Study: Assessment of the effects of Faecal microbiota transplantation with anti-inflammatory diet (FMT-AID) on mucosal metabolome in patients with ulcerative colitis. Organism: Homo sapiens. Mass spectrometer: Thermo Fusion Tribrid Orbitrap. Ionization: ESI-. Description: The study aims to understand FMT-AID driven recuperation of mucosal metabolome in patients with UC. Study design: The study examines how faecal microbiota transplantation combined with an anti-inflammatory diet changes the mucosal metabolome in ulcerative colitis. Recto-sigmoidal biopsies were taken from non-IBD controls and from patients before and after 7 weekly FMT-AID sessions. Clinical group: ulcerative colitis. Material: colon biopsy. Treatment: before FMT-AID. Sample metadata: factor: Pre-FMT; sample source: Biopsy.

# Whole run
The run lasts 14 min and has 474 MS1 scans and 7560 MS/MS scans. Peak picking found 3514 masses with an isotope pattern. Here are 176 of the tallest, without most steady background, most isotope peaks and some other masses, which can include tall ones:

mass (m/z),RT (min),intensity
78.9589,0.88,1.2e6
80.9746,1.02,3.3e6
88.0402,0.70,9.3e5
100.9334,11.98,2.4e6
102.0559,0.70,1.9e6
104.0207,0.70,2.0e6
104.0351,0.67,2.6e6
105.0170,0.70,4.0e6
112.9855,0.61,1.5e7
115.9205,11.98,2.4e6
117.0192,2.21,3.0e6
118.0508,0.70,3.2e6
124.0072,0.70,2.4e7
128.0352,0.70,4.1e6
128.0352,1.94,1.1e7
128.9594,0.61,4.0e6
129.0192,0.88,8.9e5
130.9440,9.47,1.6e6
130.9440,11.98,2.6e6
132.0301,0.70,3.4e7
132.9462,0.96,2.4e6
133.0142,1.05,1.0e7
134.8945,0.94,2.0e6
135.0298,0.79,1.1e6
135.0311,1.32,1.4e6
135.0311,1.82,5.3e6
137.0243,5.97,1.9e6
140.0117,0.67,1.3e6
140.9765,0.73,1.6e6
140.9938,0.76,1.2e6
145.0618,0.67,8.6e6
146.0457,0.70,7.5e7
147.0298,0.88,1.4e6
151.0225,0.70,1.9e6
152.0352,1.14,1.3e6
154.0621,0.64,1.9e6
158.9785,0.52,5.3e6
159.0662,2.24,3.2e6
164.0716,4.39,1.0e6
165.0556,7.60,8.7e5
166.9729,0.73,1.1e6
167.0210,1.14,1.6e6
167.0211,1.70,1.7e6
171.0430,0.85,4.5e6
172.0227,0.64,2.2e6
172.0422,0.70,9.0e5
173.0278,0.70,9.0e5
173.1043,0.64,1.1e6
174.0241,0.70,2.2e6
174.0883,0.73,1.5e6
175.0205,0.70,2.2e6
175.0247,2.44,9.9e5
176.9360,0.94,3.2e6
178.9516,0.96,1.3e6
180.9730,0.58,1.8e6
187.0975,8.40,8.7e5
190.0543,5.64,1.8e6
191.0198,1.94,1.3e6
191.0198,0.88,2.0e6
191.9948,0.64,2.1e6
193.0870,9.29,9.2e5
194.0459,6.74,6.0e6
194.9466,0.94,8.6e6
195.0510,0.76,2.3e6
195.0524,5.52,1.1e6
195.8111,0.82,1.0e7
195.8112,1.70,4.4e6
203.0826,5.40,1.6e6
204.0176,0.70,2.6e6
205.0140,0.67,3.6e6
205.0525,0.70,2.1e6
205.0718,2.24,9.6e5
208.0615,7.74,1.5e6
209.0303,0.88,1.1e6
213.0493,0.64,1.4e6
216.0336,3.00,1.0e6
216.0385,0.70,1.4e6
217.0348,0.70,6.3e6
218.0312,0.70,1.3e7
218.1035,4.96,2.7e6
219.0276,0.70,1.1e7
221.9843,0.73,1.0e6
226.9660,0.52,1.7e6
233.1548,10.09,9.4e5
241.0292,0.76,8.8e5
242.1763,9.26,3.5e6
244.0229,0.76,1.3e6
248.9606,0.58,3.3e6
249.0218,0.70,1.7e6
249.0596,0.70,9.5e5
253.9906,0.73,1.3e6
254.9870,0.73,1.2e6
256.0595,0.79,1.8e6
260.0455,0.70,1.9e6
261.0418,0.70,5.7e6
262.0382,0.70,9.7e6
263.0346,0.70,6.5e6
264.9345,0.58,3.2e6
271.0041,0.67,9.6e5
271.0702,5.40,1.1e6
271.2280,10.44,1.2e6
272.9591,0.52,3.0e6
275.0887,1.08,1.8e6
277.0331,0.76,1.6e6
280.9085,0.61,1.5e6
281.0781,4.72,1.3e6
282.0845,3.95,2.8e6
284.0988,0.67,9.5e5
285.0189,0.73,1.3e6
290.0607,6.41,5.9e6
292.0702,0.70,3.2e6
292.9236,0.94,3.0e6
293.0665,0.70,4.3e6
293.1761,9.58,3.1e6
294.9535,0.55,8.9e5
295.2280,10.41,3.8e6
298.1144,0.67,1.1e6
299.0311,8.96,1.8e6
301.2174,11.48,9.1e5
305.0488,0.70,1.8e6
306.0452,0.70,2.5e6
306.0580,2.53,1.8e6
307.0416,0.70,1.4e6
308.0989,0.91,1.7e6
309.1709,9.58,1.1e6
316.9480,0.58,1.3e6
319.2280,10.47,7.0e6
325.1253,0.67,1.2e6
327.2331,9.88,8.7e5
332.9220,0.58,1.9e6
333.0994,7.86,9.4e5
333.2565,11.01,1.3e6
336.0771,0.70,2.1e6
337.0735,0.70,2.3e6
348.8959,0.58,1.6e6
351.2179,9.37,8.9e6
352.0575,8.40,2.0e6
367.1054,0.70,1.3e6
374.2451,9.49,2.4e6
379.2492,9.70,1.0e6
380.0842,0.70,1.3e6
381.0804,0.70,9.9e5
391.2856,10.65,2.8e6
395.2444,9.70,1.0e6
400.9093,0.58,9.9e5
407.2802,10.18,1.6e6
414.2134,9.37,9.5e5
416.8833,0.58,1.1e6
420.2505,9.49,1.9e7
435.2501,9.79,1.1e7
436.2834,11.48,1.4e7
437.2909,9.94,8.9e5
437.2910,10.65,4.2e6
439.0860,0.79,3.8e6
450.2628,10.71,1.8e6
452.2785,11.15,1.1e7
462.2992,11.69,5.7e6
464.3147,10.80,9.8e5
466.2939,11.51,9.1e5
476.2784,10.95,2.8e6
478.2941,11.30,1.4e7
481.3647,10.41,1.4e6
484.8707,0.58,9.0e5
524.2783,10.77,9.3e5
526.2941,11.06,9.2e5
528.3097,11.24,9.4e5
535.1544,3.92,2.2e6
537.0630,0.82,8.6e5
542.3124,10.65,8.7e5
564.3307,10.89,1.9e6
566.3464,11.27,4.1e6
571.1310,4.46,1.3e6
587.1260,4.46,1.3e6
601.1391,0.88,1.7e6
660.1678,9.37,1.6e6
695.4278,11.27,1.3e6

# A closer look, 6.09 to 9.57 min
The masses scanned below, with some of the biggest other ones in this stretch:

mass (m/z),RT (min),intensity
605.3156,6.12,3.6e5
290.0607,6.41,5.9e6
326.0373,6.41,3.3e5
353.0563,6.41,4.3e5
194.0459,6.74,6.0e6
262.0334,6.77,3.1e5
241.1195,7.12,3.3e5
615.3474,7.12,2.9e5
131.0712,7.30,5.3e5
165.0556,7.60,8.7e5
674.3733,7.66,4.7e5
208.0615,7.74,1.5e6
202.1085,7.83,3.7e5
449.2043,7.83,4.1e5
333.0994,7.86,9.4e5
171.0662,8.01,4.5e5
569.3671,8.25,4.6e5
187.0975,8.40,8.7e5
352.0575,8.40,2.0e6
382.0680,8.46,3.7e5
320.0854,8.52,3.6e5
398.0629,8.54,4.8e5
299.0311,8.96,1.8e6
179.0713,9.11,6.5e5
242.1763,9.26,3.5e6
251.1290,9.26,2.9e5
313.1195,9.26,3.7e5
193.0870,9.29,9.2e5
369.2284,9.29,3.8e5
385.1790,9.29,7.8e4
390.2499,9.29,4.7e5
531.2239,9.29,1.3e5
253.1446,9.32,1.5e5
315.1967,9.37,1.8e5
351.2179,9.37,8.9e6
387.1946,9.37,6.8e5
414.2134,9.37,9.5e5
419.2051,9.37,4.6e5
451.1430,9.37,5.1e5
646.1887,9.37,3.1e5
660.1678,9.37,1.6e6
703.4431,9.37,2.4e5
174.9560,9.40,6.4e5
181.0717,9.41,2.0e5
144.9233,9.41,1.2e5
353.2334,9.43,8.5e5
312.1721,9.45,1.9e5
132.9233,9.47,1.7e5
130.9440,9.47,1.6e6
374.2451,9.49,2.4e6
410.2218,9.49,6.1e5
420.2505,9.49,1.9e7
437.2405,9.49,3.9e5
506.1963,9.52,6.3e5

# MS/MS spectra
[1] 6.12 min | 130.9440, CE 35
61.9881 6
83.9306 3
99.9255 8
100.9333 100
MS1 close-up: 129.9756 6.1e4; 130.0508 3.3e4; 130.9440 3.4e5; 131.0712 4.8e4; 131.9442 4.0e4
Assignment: Likely inorganic or metal-containing ion.

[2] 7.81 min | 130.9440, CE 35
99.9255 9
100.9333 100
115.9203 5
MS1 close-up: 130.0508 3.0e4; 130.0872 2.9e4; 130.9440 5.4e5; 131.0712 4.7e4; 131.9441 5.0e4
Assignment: Likely inorganic or metal-containing ion.

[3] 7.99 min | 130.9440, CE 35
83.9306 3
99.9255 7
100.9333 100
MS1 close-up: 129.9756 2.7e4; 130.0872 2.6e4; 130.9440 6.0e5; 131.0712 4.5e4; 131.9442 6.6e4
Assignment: Likely inorganic or metal-containing ion.

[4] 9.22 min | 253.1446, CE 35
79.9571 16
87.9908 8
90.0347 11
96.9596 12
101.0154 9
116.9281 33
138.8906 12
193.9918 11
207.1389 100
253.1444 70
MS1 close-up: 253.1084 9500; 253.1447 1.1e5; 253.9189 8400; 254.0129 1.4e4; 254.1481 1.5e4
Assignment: Composition C14H21O4-; not identified further.
Assigned peaks: 253.1444: C14H21O4- (precursor); 207.1389: C13H19O2- (CH2O2 lost)

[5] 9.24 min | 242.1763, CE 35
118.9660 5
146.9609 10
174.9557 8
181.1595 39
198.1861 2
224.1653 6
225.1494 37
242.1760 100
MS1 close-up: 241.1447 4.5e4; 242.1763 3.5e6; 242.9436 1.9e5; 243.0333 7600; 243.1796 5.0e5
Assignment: Composition C13H24NO3-; not identified further.
Assigned peaks: 242.1760: C13H24NO3- (precursor); 225.1494: C13H21O3- (NH3 lost); 224.1653: C13H22NO2- (H2O lost); 198.1861: C12H24NO- (CO2 lost); 181.1595: C12H21O- (CH3NO2 lost)

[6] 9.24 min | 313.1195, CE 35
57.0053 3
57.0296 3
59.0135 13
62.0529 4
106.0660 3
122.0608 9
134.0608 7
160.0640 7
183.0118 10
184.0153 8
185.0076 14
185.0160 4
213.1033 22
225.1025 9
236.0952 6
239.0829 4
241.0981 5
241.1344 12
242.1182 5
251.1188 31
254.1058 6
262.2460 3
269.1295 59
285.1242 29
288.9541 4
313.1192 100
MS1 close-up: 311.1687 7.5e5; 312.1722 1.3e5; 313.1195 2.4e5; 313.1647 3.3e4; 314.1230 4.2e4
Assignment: C17H17N2O4-; most likely C17H18N2O4 as [M-H]-. No structure assigned.
Candidates for C17H18N2O4 [M-H]-, with the chance of each: C=CC1=C(C)C(=O)NC1=Cc1[nH]c(C=O)c(CCC(=O)O)c1C, p=29%; C=CC1=C(C)C(=Cc2[nH]c(C=O)c(CCC(=O)O)c2C)NC1=O, p=15%; other, p=56%
Assigned peaks: 313.1192: C17H17N2O4- (precursor); 285.1242: C16H17N2O3- (CO lost); 269.1295: C16H17N2O2- (CO2 lost); 254.1058: C15H14N2O2-•; 251.1188: C16H15N2O- (CH2O3 lost); 242.1182: C15H16NO2- (C2HNO2 lost); 241.1344: C15H17N2O- (C2O3 lost); 241.0981: C14H13N2O2- (C3H4O2 lost); 239.0829: C14H11N2O2- (C3H6O2 lost); 236.0952: C15H12N2O-•; 225.1025: C14H13N2O- (C3H4O3 lost); 213.1033: C13H13N2O-; 160.0640: C9H8N2O-•; 134.0608: C8H8NO-; 122.0608: C7H8NO-; 106.0660: C7H8N-; 59.0135: C2H3O2-

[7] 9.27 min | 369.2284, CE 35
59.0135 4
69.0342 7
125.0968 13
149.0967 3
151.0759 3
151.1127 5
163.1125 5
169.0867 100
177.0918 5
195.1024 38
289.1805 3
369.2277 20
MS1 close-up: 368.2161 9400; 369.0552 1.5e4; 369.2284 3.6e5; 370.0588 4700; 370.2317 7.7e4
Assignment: [M-H]- of TXB2 (C20H34O6); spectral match. C1(O)CC(O)OC(C=CC(O)CCCCC)C1CC=CCCCC(=O)O.
Assigned peaks: 369.2277: C20H33O6- (precursor); 289.1805: C18H25O3-; 195.1024: C11H15O3-; 177.0918: C11H13O2-; 169.0867: C9H13O3-; 151.1127: C10H15O-; 151.0759: C9H11O2-; 125.0968: C8H13O-; 69.0342: C4H5O-; 59.0135: C2H3O2- acetate or sugar cross-ring ion

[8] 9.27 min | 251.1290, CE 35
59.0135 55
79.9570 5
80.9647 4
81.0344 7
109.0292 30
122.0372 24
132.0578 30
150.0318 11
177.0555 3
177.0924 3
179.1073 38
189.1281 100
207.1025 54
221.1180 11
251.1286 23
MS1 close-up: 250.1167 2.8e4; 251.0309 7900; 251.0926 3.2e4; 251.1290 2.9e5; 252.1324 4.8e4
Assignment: Composition C14H19O4-; not identified further.
Assigned peaks: 251.1286: C14H19O4- (precursor); 221.1180: C13H17O3- (CH2O lost); 207.1025: C12H15O3- (C2H4O lost); 189.1281: C13H17O- (CH2O3 lost); 179.1073: C11H15O2- (C3H4O2 lost); 150.0318: C8H6O3-•; 132.0578: C9H8O-•; 122.0372: C7H6O2-•; 109.0292: C6H5O2-; 81.0344: C5H5O-; 59.0135: C2H3O2-

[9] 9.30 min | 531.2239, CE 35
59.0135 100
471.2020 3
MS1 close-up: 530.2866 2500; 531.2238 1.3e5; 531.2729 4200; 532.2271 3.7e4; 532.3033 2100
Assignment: C28H35O10-; most likely C28H36O10 as [M-H]-. No structure assigned.
Candidates for C28H36O10 [M-H]-, with the chance of each: COC1(C)OC(C)(C)C2CC(=O)C3(C)C(CCC4(C)C(C5=CC(OC(C)=O)OC5=O)OC(=O)C5OC543)C21C, p=21%; CC(=O)OC1CC2C(C)(C)OC(=O)CC(O)C2(C)C2C(O)CC3(C)C(c4ccoc4)OC(=O)C4OC43C12C, p=9%; lucibufagin C, CC(=O)OC1CC2(O)CCC3C(C(O)C(=O)C4(C)C(c5ccc(=O)oc5)CCC34O)C2(C)CC1OC(C)=O, p=5%; Nomilinic acid, CC(=O)OC(CC(=O)O)C1(C)C(C(C)(C)O)CC(=O)C2(C)C1CCC1(C)C(c3ccoc3)OC(=O)C3OC312, p=4%; 12alpha-Hydroxyamoorstatin, CC(=O)OC1CC(O)C23COC(O)C1(C)C2CC(O)C1(C)C3C(=O)C(O)C2(C)C(c3ccoc3)CC3OC321, p=3%; other, p=58%
Assigned peaks: 59.0135: C2H3O2-

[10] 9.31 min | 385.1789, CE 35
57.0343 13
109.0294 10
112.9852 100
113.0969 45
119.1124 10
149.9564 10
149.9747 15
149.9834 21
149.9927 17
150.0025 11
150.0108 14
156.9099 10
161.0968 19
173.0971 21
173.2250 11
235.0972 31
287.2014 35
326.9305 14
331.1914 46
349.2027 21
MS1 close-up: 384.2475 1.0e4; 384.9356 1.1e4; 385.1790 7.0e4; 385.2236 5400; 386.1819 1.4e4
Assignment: Tentative composition C20H30ClO5-.

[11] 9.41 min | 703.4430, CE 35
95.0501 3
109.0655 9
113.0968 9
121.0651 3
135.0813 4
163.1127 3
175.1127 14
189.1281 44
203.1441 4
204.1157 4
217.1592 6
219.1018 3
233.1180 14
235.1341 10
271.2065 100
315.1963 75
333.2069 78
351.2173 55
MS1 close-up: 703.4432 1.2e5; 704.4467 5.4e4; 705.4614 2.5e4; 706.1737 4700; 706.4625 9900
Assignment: Composition C40H63O10-; not identified further.
Assigned peaks: 351.2173: C20H31O5-; 333.2069: C20H29O4-; 315.1963: C20H27O3-; 271.2065: C19H27O-; 235.1341: C14H19O3-; 233.1180: C14H17O3-; 217.1592: C15H21O-; 189.1281: C13H17O-; 175.1127: C12H15O-; 135.0813: C9H11O-; 113.0968: C7H13O-; 109.0655: C7H9O-

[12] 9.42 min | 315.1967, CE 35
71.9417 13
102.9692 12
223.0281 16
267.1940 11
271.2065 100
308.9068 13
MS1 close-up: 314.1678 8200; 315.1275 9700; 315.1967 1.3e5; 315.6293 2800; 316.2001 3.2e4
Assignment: Comes out with scan 11, whose fragments include this mass, so it may be a piece broken off in the ion source. From this scan alone: C20H27O3-; most likely C20H28O3 as [M-H]-. No structure assigned.
Candidates for C20H28O3 [M-H]-, with the chance of each: 5,6-epoxyretinoate, CC(C=CC12OC1(C)CCCC2(C)C)=CC=CC(C)=CC(=O)O, p=40%; hydroxyretinoate, CC(C=CC1=C(C)C(O)CCC1(C)C)=CC=CC(C)=CC(=O)O, p=13%; other, p=47%
Assigned peaks: 271.2065: C19H27O- (CO2 lost)

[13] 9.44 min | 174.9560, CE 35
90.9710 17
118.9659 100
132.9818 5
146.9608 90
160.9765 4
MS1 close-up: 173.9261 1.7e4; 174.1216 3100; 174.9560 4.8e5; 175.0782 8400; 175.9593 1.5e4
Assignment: Likely calcium adduct ion: CaC3H3O6-.

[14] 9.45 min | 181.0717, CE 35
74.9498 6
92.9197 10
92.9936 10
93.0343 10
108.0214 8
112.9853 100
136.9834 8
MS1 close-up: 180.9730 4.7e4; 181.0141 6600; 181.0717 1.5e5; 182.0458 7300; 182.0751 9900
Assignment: Tentative composition C6H13O6-. A better scan would help confirm this. Much of the strong signal is not assigned to this ion.

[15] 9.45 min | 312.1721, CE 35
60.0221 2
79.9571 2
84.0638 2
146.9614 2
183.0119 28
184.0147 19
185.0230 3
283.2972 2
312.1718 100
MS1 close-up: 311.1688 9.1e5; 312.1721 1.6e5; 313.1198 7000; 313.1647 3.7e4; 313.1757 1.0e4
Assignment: C17H27O3S-; most likely C17H28O3S as [M-H]-. No structure assigned. The selected precursor is its M+1 isotope peak.

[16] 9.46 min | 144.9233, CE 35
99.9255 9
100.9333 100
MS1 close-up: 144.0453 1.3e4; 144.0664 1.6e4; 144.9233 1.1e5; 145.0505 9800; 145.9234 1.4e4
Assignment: Likely inorganic or metal-containing ion.

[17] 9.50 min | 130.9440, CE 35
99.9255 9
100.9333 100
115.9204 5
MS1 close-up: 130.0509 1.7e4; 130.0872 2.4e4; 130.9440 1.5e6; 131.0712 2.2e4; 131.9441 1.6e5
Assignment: Likely inorganic or metal-containing ion.

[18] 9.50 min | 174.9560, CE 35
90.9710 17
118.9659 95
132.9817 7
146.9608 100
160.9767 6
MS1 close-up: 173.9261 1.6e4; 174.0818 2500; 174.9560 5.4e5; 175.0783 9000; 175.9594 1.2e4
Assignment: Likely calcium adduct ion: CaC3H3O6-.

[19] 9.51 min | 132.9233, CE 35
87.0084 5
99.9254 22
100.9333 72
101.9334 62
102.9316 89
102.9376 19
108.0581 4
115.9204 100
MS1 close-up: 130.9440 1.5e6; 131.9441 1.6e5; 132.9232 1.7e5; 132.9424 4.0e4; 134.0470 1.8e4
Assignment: Likely inorganic or metal-containing ion.

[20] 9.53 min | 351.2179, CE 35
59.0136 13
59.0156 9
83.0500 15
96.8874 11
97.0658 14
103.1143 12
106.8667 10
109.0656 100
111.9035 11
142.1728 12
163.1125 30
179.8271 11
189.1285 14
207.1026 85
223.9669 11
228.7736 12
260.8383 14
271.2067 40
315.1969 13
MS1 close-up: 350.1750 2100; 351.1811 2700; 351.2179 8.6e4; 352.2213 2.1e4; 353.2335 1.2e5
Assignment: Composition C20H31O5-; not identified further.
Candidates for C20H32O5 [M-H]-, with the chance of each: 13,14-dihydro-15-keto Prostaglandin D2, CCCCCC(=O)CCC1C(=O)CC(O)C1CC=CCCCC(=O)O, p=8%; Prostaglandin H2, CCCCCC(O)C=CC1C2CC(OO2)C1CC=CCCCC(=O)O, p=6%; CCCCCC(O)C=C=C1C(O)CC(O)C1CC=CCCCC(=O)O, p=4%; other, p=82%
Assigned peaks: 271.2067: C19H27O- (CH4O4 lost); 207.1026: C12H15O3-; 189.1285: C13H17O-; 163.1125: C11H15O-; 109.0656: C7H9O-; 97.0658: C6H9O-; 83.0500: C5H7O-; 59.0136: C2H3O2-

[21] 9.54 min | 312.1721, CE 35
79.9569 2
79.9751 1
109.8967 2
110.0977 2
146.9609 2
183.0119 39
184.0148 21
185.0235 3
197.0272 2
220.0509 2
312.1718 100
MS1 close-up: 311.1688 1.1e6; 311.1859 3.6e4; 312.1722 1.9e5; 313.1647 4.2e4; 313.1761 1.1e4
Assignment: C17H27O3S-; most likely C17H28O3S as [M-H]-. No structure assigned. The selected precursor is its M+1 isotope peak.

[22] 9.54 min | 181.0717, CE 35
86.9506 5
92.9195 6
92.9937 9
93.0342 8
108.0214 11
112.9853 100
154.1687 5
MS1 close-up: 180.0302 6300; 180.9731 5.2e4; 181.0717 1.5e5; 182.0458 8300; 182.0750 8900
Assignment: Tentative composition C6H13O6-. A better scan would help confirm this. Much of the strong signal is not assigned to this ion.

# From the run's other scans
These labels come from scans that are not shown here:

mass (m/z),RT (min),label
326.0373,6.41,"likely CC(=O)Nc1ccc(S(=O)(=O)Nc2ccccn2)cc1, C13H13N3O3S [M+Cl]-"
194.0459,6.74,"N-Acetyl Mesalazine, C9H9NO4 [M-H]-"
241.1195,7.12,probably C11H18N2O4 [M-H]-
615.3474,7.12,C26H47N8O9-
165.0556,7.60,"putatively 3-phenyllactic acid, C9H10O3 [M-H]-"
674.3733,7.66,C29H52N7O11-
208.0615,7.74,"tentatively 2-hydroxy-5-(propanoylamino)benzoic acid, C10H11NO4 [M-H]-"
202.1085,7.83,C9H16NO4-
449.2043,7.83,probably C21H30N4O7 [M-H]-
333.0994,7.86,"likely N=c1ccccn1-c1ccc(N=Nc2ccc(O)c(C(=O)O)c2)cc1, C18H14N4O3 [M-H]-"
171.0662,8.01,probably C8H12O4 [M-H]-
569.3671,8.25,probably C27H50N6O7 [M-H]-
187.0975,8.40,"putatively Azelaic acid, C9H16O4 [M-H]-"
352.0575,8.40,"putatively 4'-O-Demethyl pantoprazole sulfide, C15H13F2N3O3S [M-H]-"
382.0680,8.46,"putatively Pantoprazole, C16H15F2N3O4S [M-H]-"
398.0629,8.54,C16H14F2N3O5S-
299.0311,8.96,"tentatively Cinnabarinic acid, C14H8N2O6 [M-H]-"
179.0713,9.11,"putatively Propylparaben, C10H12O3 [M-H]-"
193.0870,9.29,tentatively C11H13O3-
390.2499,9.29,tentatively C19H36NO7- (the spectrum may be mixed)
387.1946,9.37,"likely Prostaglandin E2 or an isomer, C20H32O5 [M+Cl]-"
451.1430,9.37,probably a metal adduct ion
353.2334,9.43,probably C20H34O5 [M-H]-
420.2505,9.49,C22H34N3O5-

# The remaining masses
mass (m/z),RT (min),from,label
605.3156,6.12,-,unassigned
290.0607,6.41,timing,probably [M-H]- of the molecule that gives 326.0373 (likely CC(=O)Nc1ccc(S(=O)(=O)Nc2ccccn2)cc1)
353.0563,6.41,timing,probably [M+NO3]- of the molecule that gives 326.0373 (likely CC(=O)Nc1ccc(S(=O)(=O)Nc2ccccn2)cc1)
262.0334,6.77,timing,probably [M-H+HCOONa]- of the molecule that gives 194.0459 (N-Acetyl Mesalazine)
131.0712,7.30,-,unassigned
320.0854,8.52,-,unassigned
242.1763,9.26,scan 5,C13H24NO3-
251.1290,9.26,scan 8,C14H19O4-
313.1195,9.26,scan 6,probably C17H18N2O4 [M-H]-
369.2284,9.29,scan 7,"putatively TXB2, C20H34O6 [M-H]-"
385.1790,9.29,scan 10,tentatively C20H30ClO5-
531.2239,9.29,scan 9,probably C28H36O10 [M-H]-
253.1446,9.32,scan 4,C14H21O4-
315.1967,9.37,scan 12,probably C20H28O3 [M-H]-
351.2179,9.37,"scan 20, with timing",probably [M-H]- of the molecule that gives 387.1946 (likely Prostaglandin E2 or an isomer)
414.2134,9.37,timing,probably [M+NO3]- of the molecule that gives 387.1946 (likely Prostaglandin E2 or an isomer)
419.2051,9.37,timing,probably [M-H+HCOONa]- of the molecule that gives 387.1946 (likely Prostaglandin E2 or an isomer)
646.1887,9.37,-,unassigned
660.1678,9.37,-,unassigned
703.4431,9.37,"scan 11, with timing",probably [2M-H]- of the molecule that gives 387.1946 (likely Prostaglandin E2 or an isomer)
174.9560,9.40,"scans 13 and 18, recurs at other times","probably a calcium adduct ion (perhaps background, or a peak's tail)"
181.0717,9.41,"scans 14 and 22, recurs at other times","tentatively C6H13O6- (the spectrum may be mixed) (perhaps background, or a peak's tail)"
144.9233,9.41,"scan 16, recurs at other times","probably an inorganic or metal-containing ion (perhaps background, or a peak's tail)"
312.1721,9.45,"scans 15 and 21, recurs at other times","perhaps an isotope peak of C17H27O3S- (perhaps background, or a peak's tail)"
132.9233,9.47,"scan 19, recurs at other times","probably an inorganic or metal-containing ion (perhaps background, or a peak's tail)"
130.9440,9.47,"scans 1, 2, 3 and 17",probably an inorganic or metal-containing ion
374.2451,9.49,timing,probably [M-H]- of the molecule that gives 420.2505 (C21H33N3O3)
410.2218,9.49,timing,probably [M+Cl]- of the molecule that gives 420.2505 (C21H33N3O3)
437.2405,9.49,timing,probably [M+NO3]- of the molecule that gives 420.2505 (C21H33N3O3)
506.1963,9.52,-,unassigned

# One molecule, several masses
- At 6.41 min, 3 masses probably come from one molecule, likely CC(=O)Nc1ccc(S(=O)(=O)Nc2ccccn2)cc1 (C13H13N3O3S): 326.0373 [M+Cl]-, 290.0607 [M-H]- and 353.0563 [M+NO3]-.
- At 6.74 min, 2 masses probably come from one molecule, N-Acetyl Mesalazine (C9H9NO4): 194.0459 [M-H]- and 262.0334 [M-H+HCOONa]-.
- At 9.37 min, 5 masses probably come from one molecule, likely Prostaglandin E2 or an isomer (C20H32O5): 387.1946 [M+Cl]-, 351.2179 [M-H]-, 414.2134 [M+NO3]-, 419.2051 [M-H+HCOONa]- and 703.4431 [2M-H]-.
- At 9.49 min, 4 masses probably come from one molecule, C21H33N3O3: 420.2505 [M+HCOO]-, 374.2451 [M-H]-, 410.2218 [M+Cl]- and 437.2405 [M+NO3]-.